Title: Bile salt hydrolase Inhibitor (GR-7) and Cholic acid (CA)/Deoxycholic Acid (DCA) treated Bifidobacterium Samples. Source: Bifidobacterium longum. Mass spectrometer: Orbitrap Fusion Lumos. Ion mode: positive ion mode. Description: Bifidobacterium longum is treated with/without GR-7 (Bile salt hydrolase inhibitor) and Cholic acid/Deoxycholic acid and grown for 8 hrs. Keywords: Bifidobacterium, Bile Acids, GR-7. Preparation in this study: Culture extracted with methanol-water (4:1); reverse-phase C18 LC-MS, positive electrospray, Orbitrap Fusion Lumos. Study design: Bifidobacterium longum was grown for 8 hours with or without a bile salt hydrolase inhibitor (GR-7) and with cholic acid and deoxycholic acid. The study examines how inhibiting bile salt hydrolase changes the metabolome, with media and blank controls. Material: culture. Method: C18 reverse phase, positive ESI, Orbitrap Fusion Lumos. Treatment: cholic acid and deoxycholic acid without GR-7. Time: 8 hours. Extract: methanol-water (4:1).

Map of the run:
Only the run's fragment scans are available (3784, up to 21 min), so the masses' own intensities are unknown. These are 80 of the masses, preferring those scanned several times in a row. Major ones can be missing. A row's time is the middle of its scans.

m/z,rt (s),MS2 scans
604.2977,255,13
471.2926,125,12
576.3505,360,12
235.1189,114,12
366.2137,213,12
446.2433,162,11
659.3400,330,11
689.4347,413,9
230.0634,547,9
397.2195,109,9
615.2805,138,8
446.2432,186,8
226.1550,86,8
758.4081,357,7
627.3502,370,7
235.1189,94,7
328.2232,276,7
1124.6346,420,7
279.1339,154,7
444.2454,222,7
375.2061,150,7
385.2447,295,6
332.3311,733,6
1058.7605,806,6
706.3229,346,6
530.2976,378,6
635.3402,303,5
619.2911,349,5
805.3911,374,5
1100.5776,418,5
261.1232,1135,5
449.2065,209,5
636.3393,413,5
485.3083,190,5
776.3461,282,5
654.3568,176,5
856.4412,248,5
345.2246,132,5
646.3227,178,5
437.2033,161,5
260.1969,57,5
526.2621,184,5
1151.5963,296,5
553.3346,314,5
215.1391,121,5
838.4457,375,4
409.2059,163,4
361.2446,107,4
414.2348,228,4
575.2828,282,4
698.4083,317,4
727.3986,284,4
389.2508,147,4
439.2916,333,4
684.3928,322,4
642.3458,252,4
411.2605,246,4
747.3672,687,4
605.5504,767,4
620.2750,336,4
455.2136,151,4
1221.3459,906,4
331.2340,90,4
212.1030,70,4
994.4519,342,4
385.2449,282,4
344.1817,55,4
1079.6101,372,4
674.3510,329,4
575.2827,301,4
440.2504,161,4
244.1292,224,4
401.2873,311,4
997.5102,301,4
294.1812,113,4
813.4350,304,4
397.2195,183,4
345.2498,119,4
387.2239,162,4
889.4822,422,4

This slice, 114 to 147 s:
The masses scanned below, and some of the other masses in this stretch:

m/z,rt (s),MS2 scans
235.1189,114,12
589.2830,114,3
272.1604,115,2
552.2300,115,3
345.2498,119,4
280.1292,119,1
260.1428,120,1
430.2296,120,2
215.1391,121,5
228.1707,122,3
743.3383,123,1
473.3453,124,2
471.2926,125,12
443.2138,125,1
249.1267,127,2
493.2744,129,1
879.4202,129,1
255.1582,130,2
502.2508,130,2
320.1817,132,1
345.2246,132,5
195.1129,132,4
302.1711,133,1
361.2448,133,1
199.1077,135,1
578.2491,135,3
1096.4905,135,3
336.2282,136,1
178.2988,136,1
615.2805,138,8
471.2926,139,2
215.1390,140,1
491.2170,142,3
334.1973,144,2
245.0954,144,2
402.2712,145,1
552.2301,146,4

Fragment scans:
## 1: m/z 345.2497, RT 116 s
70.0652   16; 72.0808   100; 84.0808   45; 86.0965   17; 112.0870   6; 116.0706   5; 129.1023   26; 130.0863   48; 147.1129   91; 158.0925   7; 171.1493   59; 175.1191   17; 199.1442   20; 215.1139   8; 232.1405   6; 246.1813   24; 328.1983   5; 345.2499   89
Tentatively valylvalyllysine, CC(C)C(N)C(=O)NC(C(=O)NC(CCCCN)C(=O)O)C(C)C or a related isomer (C16H32N4O4, [M+H]+).
Fragment ions:
345.2499: C16H33N4O4+ (precursor)
246.1813: C11H24N3O3+ (loss of C5H9NO)
215.1139: C8H15N4O3+ (loss of C8H18O)
199.1442: C10H19N2O2+ (loss of C6H14N2O2)
175.1191: C6H15N4O2+ (loss of C10H18O2)
171.1493: C9H19N2O+ (loss of C7H14N2O3)
158.0925: C6H12N3O2+ (loss of C10H21NO2)
147.1129: C6H15N2O2+ (loss of C10H18N2O2)
130.0863: C6H12NO2+
129.1023: C6H13N2O+
116.0706: C5H10NO2+
112.0870: C5H10N3+
86.0965: C5H12N+
84.0808: C5H10N+
72.0808: C4H10N+
70.0652: C4H8N+

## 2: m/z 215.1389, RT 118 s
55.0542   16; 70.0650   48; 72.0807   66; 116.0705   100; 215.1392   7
Likely Valylproline, CC(C)C(N)C(=O)N1CCCC1C(=O)O or a close isomer (C10H18N2O3, [M+H]+). Class: Carboxylic acids and derivatives.
Fragment ions:
215.1392: C10H19N2O3+ (precursor)
116.0705: C5H10NO2+ (loss of C5H9NO)
72.0807: C4H10N+ (loss of C6H9NO3)
70.0650: C4H8N+ (loss of C6H11NO3)
55.0542: C4H7+ (loss of C6H12N2O3)

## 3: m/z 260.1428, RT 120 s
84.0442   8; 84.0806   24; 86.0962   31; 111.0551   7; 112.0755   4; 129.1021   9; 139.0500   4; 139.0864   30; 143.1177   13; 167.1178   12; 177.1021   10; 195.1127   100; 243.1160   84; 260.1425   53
C11H22N3O2S+; most likely C11H21N3O2S as [M+H]+. No structure assigned.
Fragment ions:
260.1425: C11H22N3O2S+ (precursor)
243.1160: C11H19N2O2S+ (loss of NH3)
195.1127: C10H15N2O2+
177.1021: C10H13N2O+
167.1178: C9H15N2O+ (loss of C2H7NOS)
143.1177: C7H15N2O+ (loss of C4H7NOS)
139.0864: C7H11N2O+ (loss of C4H11NOS)
139.0500: C6H7N2O2+
129.1021: C6H13N2O+ (loss of C5H9NOS)
112.0755: C6H10NO+ (loss of C5H12N2OS)
111.0551: C5H7N2O+ (loss of C6H15NOS)
86.0962: C5H12N+ (loss of C6H10N2O2S)
84.0806: C5H10N+ (loss of C6H12N2O2S)
84.0442: C4H6NO+ (loss of C7H16N2OS)

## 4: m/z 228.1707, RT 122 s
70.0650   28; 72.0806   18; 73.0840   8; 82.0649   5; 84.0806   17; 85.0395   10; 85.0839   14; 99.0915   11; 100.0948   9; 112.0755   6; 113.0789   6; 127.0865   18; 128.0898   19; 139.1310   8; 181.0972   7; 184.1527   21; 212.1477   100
The ion is C11H22N3O2+. A better scan would help confirm this. Some main peaks are unassigned, so the spectrum may be mixed.

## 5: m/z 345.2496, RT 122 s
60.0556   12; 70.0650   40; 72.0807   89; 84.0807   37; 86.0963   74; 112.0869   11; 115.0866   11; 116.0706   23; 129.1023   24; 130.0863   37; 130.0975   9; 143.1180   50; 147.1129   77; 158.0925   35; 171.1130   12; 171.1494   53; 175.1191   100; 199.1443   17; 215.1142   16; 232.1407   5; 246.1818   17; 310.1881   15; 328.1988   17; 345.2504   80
Tentatively valylvalyllysine, CC(C)C(N)C(=O)NC(C(=O)NC(CCCCN)C(=O)O)C(C)C or a related isomer (C16H32N4O4, [M+H]+).
Fragment ions:
345.2504: C16H33N4O4+ (precursor)
246.1818: C11H24N3O3+ (loss of C5H9NO)
215.1142: C8H15N4O3+ (loss of C8H18O)
199.1443: C10H19N2O2+ (loss of C6H14N2O2)
175.1191: C6H15N4O2+ (loss of C10H18O2)
171.1494: C9H19N2O+ (loss of C7H14N2O3)
171.1130: C8H15N2O2+ (loss of C8H18N2O2)
158.0925: C6H12N3O2+ (loss of C10H21NO2)
147.1129: C6H15N2O2+ (loss of C10H18N2O2)
143.1180: C7H15N2O+
130.0975: C5H12N3O+
130.0863: C6H12NO2+
129.1023: C6H13N2O+
116.0706: C5H10NO2+
115.0866: C5H11N2O+
112.0869: C5H10N3+
86.0963: C5H12N+
84.0807: C5H10N+
72.0807: C4H10N+
70.0650: C4H8N+
Chance of each structure for C16H32N4O4 [M+H]+:
valylvalyllysine, CC(C)C(N)C(=O)NC(C(=O)NC(CCCCN)C(=O)O)C(C)C: 0.35
not listed: 0.65

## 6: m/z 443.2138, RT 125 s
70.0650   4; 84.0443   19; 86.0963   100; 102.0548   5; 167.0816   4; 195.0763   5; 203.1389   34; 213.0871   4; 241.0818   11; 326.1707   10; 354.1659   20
Tentative composition C19H31N4O8+.
Fragment ions:
354.1659: C16H24N3O6+ (loss of C3H7NO2)
326.1707: C15H24N3O5+ (loss of C4H7NO3)
241.0818: C10H13N2O5+
213.0871: C9H13N2O4+
203.1389: C9H19N2O3+
195.0763: C9H11N2O3+
167.0816: C8H11N2O2+
102.0548: C4H8NO2+
86.0963: C5H12N+
84.0443: C4H6NO+
70.0650: C4H8N+

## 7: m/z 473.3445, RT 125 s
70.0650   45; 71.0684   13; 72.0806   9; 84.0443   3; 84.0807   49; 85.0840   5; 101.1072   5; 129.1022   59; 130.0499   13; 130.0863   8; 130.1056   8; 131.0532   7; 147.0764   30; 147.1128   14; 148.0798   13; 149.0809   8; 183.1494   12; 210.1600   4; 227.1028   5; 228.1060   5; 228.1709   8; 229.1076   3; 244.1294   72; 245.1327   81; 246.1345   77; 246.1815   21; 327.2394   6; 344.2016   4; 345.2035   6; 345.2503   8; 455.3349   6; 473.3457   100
Tentative composition C22H45N6O5+. The call may need more than this one scan.
Fragment ions:
473.3457: C22H45N6O5+ (precursor)
455.3349: C22H43N6O4+ (loss of H2O)
327.2394: C16H31N4O3+ (loss of C6H14N2O2)
246.1815: C11H24N3O3+
246.1345: C12H16N5O+
244.1294: C10H18N3O4+
228.1709: C11H22N3O2+
210.1600: C11H20N3O+
183.1494: C10H19N2O+
149.0809: C6H13O4+
147.1128: C6H15N2O2+
147.0764: C5H11N2O3+
130.0863: C6H12NO2+
130.0499: C5H8NO3+
129.1022: C6H13N2O+
101.1072: C5H13N2+
84.0807: C5H10N+
84.0443: C4H6NO+
72.0806: C4H10N+
70.0650: C4H8N+
Chance of each structure for C22H44N6O5 [M+H]+:
CC(C)C(NC(=O)C(N)CCCCN)C(=O)NC(C(=O)NC(CCCCN)C(=O)O)C(C)C (in silico): 0.11
not listed: 0.89

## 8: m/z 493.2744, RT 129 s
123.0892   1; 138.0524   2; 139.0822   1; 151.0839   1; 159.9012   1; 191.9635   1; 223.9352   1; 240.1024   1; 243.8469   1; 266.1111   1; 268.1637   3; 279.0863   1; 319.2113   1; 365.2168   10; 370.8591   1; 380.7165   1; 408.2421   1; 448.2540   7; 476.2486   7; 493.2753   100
Tentative composition C21H38N6NaO6+.
Fragment ions:
493.2753: C21H38N6NaO6+ (precursor)
476.2486: C21H35N5NaO6+ (loss of NH3)
319.2113: C16H31O6+ (loss of C5H7N6Na)
279.0863: C14H15O6+
266.1111: C10H17N3NaO4+
240.1024: C15H14NO2+
151.0839: C6H12N2NaO+
138.0524: C5H9NNaO2+
123.0892: C5H12N2Na+

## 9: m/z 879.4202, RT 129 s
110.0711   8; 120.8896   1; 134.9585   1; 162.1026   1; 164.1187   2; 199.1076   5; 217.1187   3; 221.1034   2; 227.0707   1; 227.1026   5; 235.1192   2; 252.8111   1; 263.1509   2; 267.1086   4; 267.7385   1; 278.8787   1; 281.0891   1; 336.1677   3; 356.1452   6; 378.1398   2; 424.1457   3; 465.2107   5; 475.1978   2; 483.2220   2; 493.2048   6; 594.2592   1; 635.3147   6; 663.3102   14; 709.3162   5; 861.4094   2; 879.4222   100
Tentatively CC(NC(=O)C(N)C(C)C)C(=O)N1CCCC1C(=O)NC(CCC(=O)O)C(=O)NC(CCC(=O)O)C(=O)NC(Cc1cnc[nH]1)C(=O)N1CCCC1C(=O)NC(C(=O)O)C(C)O or a related isomer (C38H58N10O14, [M+H]+). Class: Polypeptides.
Fragment ions:
879.4222: C38H59N10O14+ (precursor)
861.4094: C38H57N10O13+ (loss of H2O)
635.3147: C28H43N8O9+
336.1677: C16H18N9+
281.0891: C12H9N8O+
267.1086: C11H15N4O4+
235.1192: C11H15N4O2+
227.1026: C10H15N2O4+
227.0707: C14H11O3+
221.1034: C10H13N4O2+
199.1076: C9H15N2O3+
164.1187: C9H14N3+
162.1026: C9H12N3+
110.0711: C5H8N3+
Chance of each structure for C38H58N10O14 [M+H]+:
CC(NC(=O)C(N)C(C)C)C(=O)N1CCCC1C(=O)NC(CCC(=O)O)C(=O)NC(CCC(=O)O)C(=O)NC(Cc1cnc[nH]1)C(=O)N1CCCC1C(=O)NC(C(=O)O)C(C)O: 0.21
not listed: 0.79

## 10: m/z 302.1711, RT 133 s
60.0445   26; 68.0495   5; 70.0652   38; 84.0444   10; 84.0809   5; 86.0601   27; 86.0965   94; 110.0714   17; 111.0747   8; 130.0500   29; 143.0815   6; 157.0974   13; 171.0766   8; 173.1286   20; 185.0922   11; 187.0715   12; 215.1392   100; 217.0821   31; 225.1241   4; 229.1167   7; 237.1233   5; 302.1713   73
The ion is C13H24N3O5+.
Fragment ions:
302.1713: C13H24N3O5+ (precursor)
237.1233: C12H17N2O3+
225.1241: C11H17N2O3+ (loss of C2H7NO2)
217.0821: C8H13N2O5+ (loss of C5H11N)
215.1392: C10H19N2O3+ (loss of C3H5NO2)
187.0715: C7H11N2O4+ (loss of C6H13NO)
185.0922: C8H13N2O3+ (loss of C5H11NO2)
173.1286: C8H17N2O2+ (loss of C5H7NO3)
171.0766: C7H11N2O3+ (loss of C6H13NO2)
157.0974: C7H13N2O2+ (loss of C6H11NO3)
143.0815: C6H11N2O2+ (loss of C7H13NO3)
130.0500: C5H8NO3+ (loss of C8H16N2O2)
110.0714: C5H8N3+ (loss of C8H16O5)
86.0965: C5H12N+
86.0601: C4H8NO+
84.0809: C5H10N+
84.0444: C4H6NO+
70.0652: C4H8N+
68.0495: C4H6N+
60.0445: C2H6NO+

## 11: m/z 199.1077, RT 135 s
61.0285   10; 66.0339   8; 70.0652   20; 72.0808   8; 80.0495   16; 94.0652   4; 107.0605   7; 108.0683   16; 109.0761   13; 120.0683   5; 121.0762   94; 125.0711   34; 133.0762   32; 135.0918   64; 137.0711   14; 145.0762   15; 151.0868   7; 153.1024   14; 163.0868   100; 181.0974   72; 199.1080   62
The ion is C9H15N2O3+. Class: Diazines. Possibly formed in the source.
Fragment ions:
199.1080: C9H15N2O3+ (precursor)
181.0974: C9H13N2O2+ (loss of H2O)
163.0868: C9H11N2O+ (loss of 2 H2O)
153.1024: C8H13N2O+ (loss of CH2O2)
151.0868: C8H11N2O+ (loss of CH4O2)
145.0762: C9H9N2+ (loss of 3 H2O)
137.0711: C7H9N2O+ (loss of C2H6O2)
135.0918: C8H11N2+ (loss of CH2O2 + H2O)
133.0762: C8H9N2+
125.0711: C6H9N2O+ (loss of C3H6O2)
121.0762: C7H9N2+ (loss of C2H6O3)
109.0761: C6H9N2+ (loss of C3H6O3)
108.0683: C6H8N2+•
107.0605: C6H7N2+ (loss of C3H8O3)
94.0652: C6H8N+ (loss of C3H7NO3)
80.0495: C5H6N+ (loss of C4H9NO3)
72.0808: C4H10N+ (loss of C5H5NO3)
70.0652: C4H8N+ (loss of C5H7NO3)
66.0339: C4H4N+ (loss of C5H11NO3)
61.0285: C2H5O2+ (loss of C7H10N2O)

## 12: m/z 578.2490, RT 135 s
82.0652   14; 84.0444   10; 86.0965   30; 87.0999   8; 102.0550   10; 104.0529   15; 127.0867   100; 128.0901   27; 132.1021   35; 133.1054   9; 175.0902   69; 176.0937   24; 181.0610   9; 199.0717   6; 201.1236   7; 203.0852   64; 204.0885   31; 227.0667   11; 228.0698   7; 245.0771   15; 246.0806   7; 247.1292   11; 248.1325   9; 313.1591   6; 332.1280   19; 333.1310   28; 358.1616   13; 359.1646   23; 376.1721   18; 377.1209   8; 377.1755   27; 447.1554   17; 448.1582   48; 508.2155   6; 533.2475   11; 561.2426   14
C23H40N5O10S+; most likely C23H39N5O10S as [M+H]+. No structure assigned. Class: Carboxylic acids and derivatives.
Fragment ions:
358.1616: C17H26O8+•
332.1280: C13H22N3O5S+
247.1292: C10H19N2O5+
245.0771: C9H13N2O6+
227.0667: C9H11N2O5+
201.1236: C9H17N2O3+
199.0717: C8H11N2O4+
181.0610: C8H9N2O3+
175.0902: C7H15N2OS+
132.1021: C6H14NO2+
127.0867: C6H11N2O+
104.0529: C4H10NS+
102.0550: C4H8NO2+
86.0965: C5H12N+
84.0444: C4H6NO+
82.0652: C5H8N+

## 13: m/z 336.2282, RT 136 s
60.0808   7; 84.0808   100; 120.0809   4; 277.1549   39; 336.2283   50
C18H30N3O3+; most likely C18H30N3O3 as [M]+. No structure assigned.
Fragment ions:
336.2283: C18H30N3O3+ (precursor)
277.1549: C15H21N2O3+ (loss of C3H9N)
120.0809: C8H10N+
84.0808: C5H10N+
60.0808: C3H10N+
Chance of each structure for C18H30N3O3 [M]+:
C[N+](C)(C)CCCCC(N)C(=O)NC(Cc1ccccc1)C(=O)O (in silico): 0.21
not listed: 0.79

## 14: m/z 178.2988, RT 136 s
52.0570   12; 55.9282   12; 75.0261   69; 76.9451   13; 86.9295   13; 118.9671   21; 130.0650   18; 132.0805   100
Unassigned.

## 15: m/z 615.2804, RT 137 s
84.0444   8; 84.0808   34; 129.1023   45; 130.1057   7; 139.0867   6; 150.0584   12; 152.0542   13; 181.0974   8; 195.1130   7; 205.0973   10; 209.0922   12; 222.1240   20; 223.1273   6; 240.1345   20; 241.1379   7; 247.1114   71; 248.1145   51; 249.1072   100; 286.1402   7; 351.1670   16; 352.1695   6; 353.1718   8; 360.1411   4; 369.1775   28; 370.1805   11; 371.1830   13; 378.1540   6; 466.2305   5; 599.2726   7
C26H43N6O9S+; most likely C26H42N6O9S as [M+H]+. No structure assigned. Class: Polypeptides.
Fragment ions:
360.1411: C23H22NOS+
286.1402: C12H20N3O5+
249.1072: C9H17N2O6+
248.1145: C11H14N5O2+
240.1345: C11H18N3O3+
222.1240: C11H16N3O2+
209.0922: C10H13N2O3+
205.0973: C11H13N2O2+
195.1130: C10H15N2O2+
181.0974: C9H13N2O2+
150.0584: C5H12NO2S+
139.0867: C7H11N2O+
129.1023: C6H13N2O+
84.0808: C5H10N+
84.0444: C4H6NO+
Chance of each structure for C26H42N6O9S [M+H]+:
CSCCC(NC(=O)C1CCCN1C(=O)C(CCC(=O)O)NC(=O)C(CCCCN)NC(=O)C1CCC(=O)N1)C(=O)O (in silico): 0.20
not listed: 0.80

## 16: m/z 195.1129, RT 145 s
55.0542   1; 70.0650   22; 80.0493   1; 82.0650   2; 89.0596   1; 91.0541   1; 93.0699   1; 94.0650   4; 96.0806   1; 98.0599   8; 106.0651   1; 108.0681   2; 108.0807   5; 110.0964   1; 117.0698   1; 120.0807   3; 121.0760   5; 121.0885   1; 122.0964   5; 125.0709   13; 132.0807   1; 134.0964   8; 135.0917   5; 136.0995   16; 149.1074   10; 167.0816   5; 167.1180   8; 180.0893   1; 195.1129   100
The ion is C10H15N2O2+.
Fragment ions:
195.1129: C10H15N2O2+ (precursor)
167.1180: C9H15N2O+ (loss of CO)
167.0816: C8H11N2O2+ (loss of C2H4)
149.1074: C9H13N2+ (loss of CH2O2)
136.0995: C8H12N2+•
135.0917: C8H11N2+ (loss of C2H4O2)
134.0964: C9H12N+ (loss of CH3NO2)
132.0807: C9H10N+ (loss of CH5NO2)
125.0709: C6H9N2O+ (loss of C4H6O)
122.0964: C8H12N+ (loss of C2H3NO2)
121.0760: C7H9N2+ (loss of C3H6O2)
120.0807: C8H10N+ (loss of C2H5NO2)
117.0698: C9H9+ (loss of CH6N2O2)
110.0964: C7H12N+ (loss of C3H3NO2)
108.0807: C7H10N+ (loss of C3H5NO2)
106.0651: C7H8N+ (loss of C3H7NO2)
98.0599: C5H8NO+ (loss of C5H7NO)
96.0806: C6H10N+ (loss of C4H5NO2)
94.0650: C6H8N+ (loss of C4H7NO2)
93.0699: C7H9+ (loss of C3H6N2O2)
91.0541: C7H7+ (loss of C3H8N2O2)
82.0650: C5H8N+ (loss of C5H7NO2)
80.0493: C5H6N+ (loss of C5H9NO2)
70.0650: C4H8N+ (loss of C6H7NO2)
55.0542: C4H7+ (loss of C6H8N2O2)

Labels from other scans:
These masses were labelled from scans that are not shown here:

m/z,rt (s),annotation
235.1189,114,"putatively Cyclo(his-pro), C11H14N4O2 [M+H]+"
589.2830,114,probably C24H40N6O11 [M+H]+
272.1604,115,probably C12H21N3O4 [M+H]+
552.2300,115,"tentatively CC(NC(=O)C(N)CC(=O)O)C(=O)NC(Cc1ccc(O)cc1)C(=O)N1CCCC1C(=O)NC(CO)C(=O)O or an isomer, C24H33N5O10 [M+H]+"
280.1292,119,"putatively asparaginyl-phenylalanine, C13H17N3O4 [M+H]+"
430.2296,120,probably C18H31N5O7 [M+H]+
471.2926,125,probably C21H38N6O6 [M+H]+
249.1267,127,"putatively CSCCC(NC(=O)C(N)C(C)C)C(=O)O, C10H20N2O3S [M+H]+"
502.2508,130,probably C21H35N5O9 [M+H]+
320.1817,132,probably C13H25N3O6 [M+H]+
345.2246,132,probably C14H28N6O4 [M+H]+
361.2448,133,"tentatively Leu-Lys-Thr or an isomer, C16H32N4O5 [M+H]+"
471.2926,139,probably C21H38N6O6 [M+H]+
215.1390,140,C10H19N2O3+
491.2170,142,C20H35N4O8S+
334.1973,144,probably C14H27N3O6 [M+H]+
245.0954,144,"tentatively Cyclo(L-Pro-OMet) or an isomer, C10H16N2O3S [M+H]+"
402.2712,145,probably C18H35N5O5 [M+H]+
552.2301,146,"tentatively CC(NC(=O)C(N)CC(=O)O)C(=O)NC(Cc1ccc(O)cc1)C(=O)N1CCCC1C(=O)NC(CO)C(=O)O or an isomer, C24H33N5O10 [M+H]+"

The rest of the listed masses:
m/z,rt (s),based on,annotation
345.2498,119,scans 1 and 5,"tentatively valylvalyllysine or an isomer, C16H32N4O4 [M+H]+"
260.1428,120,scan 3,probably C11H21N3O2S [M+H]+
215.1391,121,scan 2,"likely Valylproline or an isomer, C10H18N2O3 [M+H]+"
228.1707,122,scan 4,probably C11H22N3O2+ (the spectrum may be mixed)
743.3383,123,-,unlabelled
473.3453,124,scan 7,tentatively C22H45N6O5+
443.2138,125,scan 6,tentatively C19H31N4O8+
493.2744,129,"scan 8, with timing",probably [M+Na]+ of the molecule that gives 471.2926 (C21H38N6O6)
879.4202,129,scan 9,"tentatively CC(NC(=O)C(N)C(C)C)C(=O)N1CCCC1C(=O)NC(CCC(=O)O)C(=O)NC(CCC(=O)O)C(=O)NC(Cc1cnc[nH]1)C(=O)N1CCCC1C(=O)NC(C(=O)O)C(C)O or an isomer, C38H58N10O14 [M+H]+"
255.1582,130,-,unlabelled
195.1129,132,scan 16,C10H15N2O2+
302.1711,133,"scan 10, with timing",probably [M+H-H2O]+ of the molecule that gives 320.1817 (C13H25N3O6)
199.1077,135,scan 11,C9H15N2O3+
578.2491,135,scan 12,probably C23H39N5O10S [M+H]+
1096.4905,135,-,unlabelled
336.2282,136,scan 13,probably C18H30N3O3 [M]+
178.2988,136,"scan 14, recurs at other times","unlabelled (perhaps background, or a peak's tail)"
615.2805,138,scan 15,probably C26H42N6O9S [M+H]+

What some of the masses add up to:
- At 125 s, 2 masses probably come from one molecule, C21H38N6O6: 471.2926 [M+H]+ and 493.2744 [M+Na]+.
- At 132 s, 2 masses probably come from one molecule, C13H25N3O6: 320.1817 [M+H]+ and 302.1711 [M+H-H2O]+.